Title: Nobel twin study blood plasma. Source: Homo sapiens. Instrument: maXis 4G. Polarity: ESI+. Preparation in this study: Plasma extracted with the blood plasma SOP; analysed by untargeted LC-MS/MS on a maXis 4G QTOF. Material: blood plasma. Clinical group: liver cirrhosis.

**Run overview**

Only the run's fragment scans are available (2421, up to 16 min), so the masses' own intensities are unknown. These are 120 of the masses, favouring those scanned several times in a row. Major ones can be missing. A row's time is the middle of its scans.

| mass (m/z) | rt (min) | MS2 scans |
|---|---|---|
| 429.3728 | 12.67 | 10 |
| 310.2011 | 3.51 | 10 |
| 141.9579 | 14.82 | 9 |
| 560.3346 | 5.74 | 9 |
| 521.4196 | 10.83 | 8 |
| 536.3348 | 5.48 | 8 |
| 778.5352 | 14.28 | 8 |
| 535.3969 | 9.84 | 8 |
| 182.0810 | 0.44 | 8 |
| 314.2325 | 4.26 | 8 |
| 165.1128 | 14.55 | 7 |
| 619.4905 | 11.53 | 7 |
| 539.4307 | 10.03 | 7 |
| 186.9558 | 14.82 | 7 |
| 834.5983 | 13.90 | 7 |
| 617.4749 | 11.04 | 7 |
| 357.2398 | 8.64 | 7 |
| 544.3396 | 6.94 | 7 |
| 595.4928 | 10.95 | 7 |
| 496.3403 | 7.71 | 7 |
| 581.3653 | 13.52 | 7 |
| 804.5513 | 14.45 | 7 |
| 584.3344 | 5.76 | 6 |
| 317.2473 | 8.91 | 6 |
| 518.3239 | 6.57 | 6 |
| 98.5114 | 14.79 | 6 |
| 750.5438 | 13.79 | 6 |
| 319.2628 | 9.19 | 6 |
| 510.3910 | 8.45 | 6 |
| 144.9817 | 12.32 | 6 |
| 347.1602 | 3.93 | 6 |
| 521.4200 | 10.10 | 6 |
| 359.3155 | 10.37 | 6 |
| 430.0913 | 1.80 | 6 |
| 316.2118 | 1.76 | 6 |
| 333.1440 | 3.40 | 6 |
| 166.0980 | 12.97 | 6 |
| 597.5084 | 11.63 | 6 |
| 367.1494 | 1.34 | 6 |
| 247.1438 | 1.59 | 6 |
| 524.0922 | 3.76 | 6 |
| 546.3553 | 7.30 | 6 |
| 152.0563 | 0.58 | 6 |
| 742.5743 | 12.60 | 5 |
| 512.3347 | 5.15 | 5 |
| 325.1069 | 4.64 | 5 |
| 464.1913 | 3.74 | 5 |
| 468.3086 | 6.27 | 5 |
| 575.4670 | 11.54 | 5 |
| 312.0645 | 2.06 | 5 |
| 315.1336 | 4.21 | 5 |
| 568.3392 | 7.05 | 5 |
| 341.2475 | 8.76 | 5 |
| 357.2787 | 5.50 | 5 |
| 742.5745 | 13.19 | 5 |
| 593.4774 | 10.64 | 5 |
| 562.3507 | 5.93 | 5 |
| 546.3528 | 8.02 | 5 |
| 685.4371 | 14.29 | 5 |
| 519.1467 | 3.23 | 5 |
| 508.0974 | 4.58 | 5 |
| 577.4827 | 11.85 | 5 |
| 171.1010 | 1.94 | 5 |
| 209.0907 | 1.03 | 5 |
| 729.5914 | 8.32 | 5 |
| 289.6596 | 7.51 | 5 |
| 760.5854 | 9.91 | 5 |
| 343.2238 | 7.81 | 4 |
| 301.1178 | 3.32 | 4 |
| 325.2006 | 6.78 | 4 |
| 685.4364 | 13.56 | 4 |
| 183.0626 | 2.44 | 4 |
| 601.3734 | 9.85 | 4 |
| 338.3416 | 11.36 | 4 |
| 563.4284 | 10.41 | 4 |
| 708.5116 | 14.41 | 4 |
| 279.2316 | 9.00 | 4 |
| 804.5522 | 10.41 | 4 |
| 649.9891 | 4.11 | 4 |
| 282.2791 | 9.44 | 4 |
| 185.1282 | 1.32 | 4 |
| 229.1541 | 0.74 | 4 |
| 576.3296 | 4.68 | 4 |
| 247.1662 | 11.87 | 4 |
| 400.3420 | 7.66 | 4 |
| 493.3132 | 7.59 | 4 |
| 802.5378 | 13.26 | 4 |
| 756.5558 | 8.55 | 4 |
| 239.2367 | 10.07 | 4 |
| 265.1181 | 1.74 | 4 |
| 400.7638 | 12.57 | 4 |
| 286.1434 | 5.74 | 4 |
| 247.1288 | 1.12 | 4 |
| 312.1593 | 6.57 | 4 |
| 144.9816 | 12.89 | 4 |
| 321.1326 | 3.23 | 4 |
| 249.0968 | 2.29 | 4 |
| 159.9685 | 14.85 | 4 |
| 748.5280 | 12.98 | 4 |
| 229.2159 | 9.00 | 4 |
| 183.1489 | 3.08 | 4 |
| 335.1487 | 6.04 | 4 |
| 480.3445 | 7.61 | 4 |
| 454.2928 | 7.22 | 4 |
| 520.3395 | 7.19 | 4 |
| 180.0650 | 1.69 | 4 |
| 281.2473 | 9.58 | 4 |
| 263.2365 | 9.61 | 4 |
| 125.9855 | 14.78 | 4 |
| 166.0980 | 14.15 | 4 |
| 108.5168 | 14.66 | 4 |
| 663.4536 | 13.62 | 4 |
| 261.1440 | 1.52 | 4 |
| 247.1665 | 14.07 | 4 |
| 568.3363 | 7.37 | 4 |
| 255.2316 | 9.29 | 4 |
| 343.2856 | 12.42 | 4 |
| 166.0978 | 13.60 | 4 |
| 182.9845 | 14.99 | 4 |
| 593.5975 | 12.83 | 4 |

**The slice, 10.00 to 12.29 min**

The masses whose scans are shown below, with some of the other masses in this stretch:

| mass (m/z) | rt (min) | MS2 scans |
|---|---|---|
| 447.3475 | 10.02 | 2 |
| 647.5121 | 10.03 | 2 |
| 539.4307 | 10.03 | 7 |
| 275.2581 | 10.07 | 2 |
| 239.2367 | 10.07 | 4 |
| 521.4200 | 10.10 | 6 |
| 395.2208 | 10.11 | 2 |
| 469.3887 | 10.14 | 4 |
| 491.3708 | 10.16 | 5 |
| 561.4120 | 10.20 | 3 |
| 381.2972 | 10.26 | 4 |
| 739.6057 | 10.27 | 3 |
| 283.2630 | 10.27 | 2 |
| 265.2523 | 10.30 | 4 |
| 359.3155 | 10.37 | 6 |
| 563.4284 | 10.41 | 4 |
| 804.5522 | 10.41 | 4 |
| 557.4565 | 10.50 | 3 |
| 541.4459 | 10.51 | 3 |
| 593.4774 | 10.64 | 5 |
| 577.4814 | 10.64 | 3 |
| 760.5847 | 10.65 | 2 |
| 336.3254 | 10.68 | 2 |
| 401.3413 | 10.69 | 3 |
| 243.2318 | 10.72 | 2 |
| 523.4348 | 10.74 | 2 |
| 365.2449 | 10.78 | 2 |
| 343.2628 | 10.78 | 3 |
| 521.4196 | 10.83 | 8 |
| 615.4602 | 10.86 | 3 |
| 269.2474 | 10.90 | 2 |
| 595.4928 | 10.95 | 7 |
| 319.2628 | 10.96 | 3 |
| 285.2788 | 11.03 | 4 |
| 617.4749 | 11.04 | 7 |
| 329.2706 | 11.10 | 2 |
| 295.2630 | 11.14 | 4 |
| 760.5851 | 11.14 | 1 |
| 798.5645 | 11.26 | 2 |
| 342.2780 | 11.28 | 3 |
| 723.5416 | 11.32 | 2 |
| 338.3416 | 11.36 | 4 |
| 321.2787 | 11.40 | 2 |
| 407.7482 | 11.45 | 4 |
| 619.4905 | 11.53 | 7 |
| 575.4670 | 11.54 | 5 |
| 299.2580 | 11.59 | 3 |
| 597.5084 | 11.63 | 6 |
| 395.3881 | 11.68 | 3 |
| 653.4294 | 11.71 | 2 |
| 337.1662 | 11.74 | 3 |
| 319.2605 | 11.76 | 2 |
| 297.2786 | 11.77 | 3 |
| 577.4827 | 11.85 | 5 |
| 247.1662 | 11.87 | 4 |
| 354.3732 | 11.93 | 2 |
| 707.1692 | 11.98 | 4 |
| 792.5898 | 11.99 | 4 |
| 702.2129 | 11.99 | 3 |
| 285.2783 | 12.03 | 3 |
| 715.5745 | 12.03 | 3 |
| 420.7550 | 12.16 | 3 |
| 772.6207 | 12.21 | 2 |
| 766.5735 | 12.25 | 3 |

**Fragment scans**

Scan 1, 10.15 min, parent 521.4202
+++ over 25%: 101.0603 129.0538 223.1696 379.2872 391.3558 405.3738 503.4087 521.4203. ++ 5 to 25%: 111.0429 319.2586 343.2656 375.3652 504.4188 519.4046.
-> Best ion formula, uncertain: C32H57O5+. A better scan would help confirm this.

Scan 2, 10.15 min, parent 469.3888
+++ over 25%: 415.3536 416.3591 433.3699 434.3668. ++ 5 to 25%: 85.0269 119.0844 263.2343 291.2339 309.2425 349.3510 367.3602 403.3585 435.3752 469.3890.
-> Best ion formula, uncertain: C28H53O5+. A better scan would help confirm this.

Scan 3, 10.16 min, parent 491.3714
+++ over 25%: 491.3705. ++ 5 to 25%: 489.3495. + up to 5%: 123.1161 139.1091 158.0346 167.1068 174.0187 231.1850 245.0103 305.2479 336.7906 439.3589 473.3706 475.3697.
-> Ion formula C30H51O5+; adduct and structure open. A better scan would help confirm this.

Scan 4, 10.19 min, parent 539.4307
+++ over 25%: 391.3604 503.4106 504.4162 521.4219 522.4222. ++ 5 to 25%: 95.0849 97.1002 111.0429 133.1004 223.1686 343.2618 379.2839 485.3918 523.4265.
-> Best ion formula, uncertain: C32H59O6+. A better scan would help confirm this.

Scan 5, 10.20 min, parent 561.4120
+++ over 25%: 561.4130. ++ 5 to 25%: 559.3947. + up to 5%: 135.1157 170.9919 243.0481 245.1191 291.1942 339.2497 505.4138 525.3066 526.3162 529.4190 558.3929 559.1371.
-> Best ion formula, uncertain: C32H58NaO6+. This ion alone may not settle the call.

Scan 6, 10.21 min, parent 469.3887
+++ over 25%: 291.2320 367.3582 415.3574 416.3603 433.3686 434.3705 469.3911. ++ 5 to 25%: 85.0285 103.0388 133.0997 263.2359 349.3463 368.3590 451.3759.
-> Best ion formula, uncertain: C28H53O5+. A better scan would help confirm this.

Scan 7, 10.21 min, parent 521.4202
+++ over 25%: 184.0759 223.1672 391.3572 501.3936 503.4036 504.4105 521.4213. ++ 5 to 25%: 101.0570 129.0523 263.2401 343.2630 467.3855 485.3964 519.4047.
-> Neutral losses: 2 H2O to 485.3964. No confident formula. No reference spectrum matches.

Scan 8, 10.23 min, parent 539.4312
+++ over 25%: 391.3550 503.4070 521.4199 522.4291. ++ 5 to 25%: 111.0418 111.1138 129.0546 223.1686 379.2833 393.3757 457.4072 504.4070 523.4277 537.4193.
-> Best ion formula, uncertain: C32H59O6+. A better scan would help confirm this. (p = 0.89).
Fragment ions:
m/z 521.4199 C32H57O5+ loss of H2O
m/z 503.4070 C32H55O4+ loss of 2 H2O
m/z 391.3550 C26H47O2+
m/z 379.2833 C23H39O4+
m/z 223.1686 C14H23O2+
m/z 129.0546 C6H9O3+

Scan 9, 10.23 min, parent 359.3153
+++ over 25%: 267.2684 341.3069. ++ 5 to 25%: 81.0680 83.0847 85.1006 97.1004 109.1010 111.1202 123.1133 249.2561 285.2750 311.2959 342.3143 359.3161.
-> Ion formula C21H43O4+; adduct and structure open. A better scan would help confirm this.

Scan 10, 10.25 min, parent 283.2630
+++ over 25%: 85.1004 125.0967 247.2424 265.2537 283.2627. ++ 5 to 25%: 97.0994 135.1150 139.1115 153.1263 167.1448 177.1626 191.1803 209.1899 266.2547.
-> Ion formula C18H35O2+; adduct and structure open. A better scan would help confirm this.

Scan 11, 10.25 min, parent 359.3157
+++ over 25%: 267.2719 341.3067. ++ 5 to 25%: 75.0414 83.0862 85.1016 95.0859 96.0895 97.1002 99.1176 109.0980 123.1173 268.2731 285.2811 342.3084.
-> Ion formula C21H43O4+; adduct and structure open. A better scan would help confirm this.

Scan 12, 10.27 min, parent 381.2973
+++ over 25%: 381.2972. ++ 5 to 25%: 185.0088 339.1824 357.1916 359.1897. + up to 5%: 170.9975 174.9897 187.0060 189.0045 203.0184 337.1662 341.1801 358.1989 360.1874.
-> Ion formula C21H42NaO4+; adduct and structure open. This ion alone may not settle the call.

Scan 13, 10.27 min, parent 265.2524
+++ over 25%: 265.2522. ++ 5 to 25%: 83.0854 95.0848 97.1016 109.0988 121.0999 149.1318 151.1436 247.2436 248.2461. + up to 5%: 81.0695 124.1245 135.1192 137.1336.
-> Ion formula C18H33O+; adduct and structure open.

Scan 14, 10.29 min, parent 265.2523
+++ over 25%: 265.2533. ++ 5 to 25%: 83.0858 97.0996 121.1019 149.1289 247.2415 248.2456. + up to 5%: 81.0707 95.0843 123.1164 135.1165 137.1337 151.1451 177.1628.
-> Neutral losses: H2O to 247.2415. Fragments with one fitting formula: 135.1165 C10H15+, 123.1164 C9H15+, 83.0858 C6H11+. No confident formula. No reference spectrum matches.

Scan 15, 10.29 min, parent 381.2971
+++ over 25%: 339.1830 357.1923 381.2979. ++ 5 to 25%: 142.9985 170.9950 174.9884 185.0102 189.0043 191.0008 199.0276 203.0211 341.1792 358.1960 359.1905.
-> Ion formula C21H42NaO4+; adduct and structure open. This ion alone may not settle the call. Much of the strong signal is not assigned to this ion.

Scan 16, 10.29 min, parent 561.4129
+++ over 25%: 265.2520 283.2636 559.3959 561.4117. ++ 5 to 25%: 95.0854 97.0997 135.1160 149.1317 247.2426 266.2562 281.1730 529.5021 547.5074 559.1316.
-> Best ion formula, uncertain: C32H58NaO6+. This ion alone may not settle the call.

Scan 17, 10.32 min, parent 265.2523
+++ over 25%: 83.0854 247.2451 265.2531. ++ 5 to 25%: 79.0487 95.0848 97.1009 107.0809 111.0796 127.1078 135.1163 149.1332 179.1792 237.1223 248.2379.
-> Fragments with one fitting formula: 135.1163 C10H15+, 97.1009 C7H13+, 95.0848 C7H11+, 83.0854 C6H11+. No confident formula. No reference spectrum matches.

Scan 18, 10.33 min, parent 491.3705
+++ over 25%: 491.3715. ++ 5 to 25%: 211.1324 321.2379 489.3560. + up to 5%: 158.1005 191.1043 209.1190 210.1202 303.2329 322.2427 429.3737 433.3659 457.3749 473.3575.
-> Best ion formula, uncertain: C30H51O5+. A better scan would help confirm this.

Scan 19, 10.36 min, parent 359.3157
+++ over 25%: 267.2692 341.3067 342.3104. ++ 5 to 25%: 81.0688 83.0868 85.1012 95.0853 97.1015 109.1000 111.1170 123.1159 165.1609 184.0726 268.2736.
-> Ion formula C21H43O4+; adduct and structure open. A better scan would help confirm this.

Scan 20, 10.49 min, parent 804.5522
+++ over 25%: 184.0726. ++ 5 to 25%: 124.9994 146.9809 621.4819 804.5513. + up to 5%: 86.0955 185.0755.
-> [M+H]+ of PC 38:7, C46H78NO8P. (p = 0.93).
Fragment ions:
m/z 804.5513 precursor
m/z 621.4819 C34H70O7P+
m/z 184.0726 C5H15NO4P+
m/z 124.9994 C2H6O4P+
m/z 86.0955 C5H12N+

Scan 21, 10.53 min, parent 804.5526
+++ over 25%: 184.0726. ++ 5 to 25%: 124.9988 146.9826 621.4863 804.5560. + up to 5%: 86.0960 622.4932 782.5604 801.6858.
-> [M+H]+ of PC 38:7, C46H78NO8P. (p = 0.93).
Fragment ions:
m/z 804.5560 precursor
m/z 621.4863 C41H65O4+
m/z 184.0726 C5H15NO4P+
m/z 146.9826 C4H4O4P+
m/z 124.9988 C2H6O4P+
m/z 86.0960 C5H12N+

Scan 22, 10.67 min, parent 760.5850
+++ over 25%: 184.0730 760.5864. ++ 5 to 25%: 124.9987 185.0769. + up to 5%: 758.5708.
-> Lipid: PC 34:1 (C42H82NO8P, [M+H]+).
Fragment ions:
m/z 760.5864 precursor
m/z 184.0730 C5H15NO4P+
m/z 124.9987 C2H6O4P+

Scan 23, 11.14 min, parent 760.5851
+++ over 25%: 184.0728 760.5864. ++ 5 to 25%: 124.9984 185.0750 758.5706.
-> Fragments are those of a phosphatidylcholine. Mass fits PC 34:1, C42H82NO8P, as [M+H]+.
Fragment ions:
m/z 760.5864 precursor
m/z 184.0728 C5H15NO4P+
m/z 124.9984 C2H6O4P+

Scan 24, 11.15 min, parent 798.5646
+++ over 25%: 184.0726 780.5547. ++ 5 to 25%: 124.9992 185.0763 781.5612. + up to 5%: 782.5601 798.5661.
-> [M+H]+ of PC 36:4;O, C44H80NO9P. (p = 0.94).
Fragment ions:
m/z 798.5661 precursor
m/z 781.5612 C44H80NO8P+•
m/z 184.0726 C5H15NO4P+
m/z 124.9992 C2H6O4P+

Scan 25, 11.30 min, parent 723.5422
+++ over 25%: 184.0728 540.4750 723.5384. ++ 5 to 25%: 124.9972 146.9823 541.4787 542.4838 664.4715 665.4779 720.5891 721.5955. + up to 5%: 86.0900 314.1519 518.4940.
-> C39H77N2NaO6P+; most likely C39H77N2O6P as [M+Na]+. No structure assigned. (p = 0.91). Class: Sphingolipids.
Fragment ions:
m/z 723.5384 precursor
m/z 124.9972 C4HN2O3+

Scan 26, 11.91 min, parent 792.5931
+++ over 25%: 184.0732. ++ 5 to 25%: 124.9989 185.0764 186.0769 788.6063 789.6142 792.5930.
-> ether phosphatidylcholine; PC O-38:6; C46H82NO7P; [M+H]+. Sum composition; the individual chains are not resolved.
Fragment ions:
m/z 792.5930 precursor
m/z 184.0732 C5H15NO4P+
m/z 124.9989 C2H6O4P+

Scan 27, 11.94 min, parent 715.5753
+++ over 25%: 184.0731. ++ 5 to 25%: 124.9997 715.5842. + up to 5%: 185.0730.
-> sphingomyelin; SM 35:2;O2; C40H79N2O6P; [M+H]+.
Fragment ions:
m/z 184.0731 C5H15NO4P+
m/z 124.9997 C2H6O4P+

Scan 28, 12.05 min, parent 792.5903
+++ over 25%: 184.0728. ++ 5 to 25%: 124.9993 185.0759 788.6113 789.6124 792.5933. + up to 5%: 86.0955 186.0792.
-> ether phosphatidylcholine; PC O-38:6; C46H82NO7P; [M+H]+. Only the total of carbons and double bonds is known.
Fragment ions:
m/z 792.5933 precursor
m/z 184.0728 C5H15NO4P+
m/z 124.9993 C2H6O4P+
m/z 86.0955 C5H12N+

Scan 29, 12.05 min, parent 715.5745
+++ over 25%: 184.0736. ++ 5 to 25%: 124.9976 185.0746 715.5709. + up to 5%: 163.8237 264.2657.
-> SM 35:2;O2, C40H79N2O6P, [M+H]+; sphingomyelin by its class-specific fragments.
Fragment ions:
m/z 715.5709 precursor
m/z 124.9976 C4HN2O3+

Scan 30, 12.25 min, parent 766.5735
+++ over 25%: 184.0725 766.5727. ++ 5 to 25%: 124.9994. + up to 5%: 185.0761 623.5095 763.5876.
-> Ion formula C44H81NO7P+; adduct and structure open. (p = 1.00). Class: Glycerophospholipids.
Fragment ions:
m/z 766.5727 precursor
m/z 184.0725 C5H15NO4P+
m/z 124.9994 C2H6O4P+

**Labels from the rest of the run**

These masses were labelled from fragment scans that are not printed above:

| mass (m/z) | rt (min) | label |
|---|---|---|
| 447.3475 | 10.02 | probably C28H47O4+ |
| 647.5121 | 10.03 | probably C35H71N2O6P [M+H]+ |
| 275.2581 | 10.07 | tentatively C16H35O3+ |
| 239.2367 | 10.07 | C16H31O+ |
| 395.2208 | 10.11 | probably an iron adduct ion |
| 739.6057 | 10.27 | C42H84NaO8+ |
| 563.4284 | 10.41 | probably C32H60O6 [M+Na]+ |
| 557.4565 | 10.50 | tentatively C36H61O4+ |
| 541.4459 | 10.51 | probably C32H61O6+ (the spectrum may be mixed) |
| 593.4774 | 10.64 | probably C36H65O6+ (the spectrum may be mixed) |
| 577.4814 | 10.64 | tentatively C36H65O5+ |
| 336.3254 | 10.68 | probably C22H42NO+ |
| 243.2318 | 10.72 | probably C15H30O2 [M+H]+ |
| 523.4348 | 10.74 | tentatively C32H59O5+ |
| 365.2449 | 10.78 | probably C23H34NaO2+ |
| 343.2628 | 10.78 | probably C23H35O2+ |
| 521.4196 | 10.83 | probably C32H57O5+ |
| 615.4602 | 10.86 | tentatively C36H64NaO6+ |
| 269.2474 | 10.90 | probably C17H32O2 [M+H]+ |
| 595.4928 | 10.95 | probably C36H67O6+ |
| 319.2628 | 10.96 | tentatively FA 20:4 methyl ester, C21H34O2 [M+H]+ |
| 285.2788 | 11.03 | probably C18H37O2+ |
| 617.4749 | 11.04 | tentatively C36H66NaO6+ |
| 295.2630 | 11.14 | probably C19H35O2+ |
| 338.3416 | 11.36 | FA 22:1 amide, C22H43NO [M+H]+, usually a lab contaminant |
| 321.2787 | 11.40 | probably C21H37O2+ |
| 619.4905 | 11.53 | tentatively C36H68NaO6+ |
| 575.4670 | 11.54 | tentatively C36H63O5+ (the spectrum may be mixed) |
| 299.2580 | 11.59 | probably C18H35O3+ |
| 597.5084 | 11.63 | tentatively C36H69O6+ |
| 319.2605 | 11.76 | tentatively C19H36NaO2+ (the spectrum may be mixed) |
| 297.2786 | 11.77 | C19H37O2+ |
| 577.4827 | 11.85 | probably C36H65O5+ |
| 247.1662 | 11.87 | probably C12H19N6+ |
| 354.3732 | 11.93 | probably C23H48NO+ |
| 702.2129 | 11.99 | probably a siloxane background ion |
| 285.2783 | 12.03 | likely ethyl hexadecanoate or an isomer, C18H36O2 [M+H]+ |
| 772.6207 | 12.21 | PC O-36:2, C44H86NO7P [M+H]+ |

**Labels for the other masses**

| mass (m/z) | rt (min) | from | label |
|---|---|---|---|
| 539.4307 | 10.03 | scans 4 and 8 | tentatively C32H59O6+ |
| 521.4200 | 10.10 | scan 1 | tentatively C32H57O5+ |
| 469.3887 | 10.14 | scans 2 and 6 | tentatively C28H53O5+ |
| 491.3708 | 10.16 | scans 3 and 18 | probably C30H51O5+ |
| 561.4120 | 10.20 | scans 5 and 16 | tentatively C32H58NaO6+ |
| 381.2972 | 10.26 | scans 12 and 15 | probably C21H42NaO4+ |
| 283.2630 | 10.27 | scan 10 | probably C18H35O2+ |
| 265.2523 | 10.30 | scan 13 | probably C18H33O+ |
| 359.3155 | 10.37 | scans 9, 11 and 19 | probably C21H43O4+ |
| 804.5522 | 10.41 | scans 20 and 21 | PC 38:7, C46H78NO8P [M+H]+ |
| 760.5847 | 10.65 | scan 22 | PC 34:1, C42H82NO8P [M+H]+ |
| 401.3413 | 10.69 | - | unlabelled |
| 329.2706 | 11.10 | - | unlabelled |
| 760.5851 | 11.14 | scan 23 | PC 34:1, C42H82NO8P [M+H]+ |
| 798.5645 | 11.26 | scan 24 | PC 36:4;O, C44H80NO9P [M+H]+ |
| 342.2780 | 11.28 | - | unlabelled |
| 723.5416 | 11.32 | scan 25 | probably C39H77N2O6P [M+Na]+ |
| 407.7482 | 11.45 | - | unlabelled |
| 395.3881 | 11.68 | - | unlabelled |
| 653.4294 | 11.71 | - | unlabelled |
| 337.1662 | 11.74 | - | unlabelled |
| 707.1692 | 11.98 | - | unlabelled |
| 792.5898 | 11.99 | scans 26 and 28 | PC O-38:6, C46H82NO7P [M+H]+ |
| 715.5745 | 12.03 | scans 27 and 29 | SM 35:2;O2, C40H79N2O6P [M+H]+ |
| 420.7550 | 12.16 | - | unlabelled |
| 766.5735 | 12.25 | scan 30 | C44H81NO7P+ |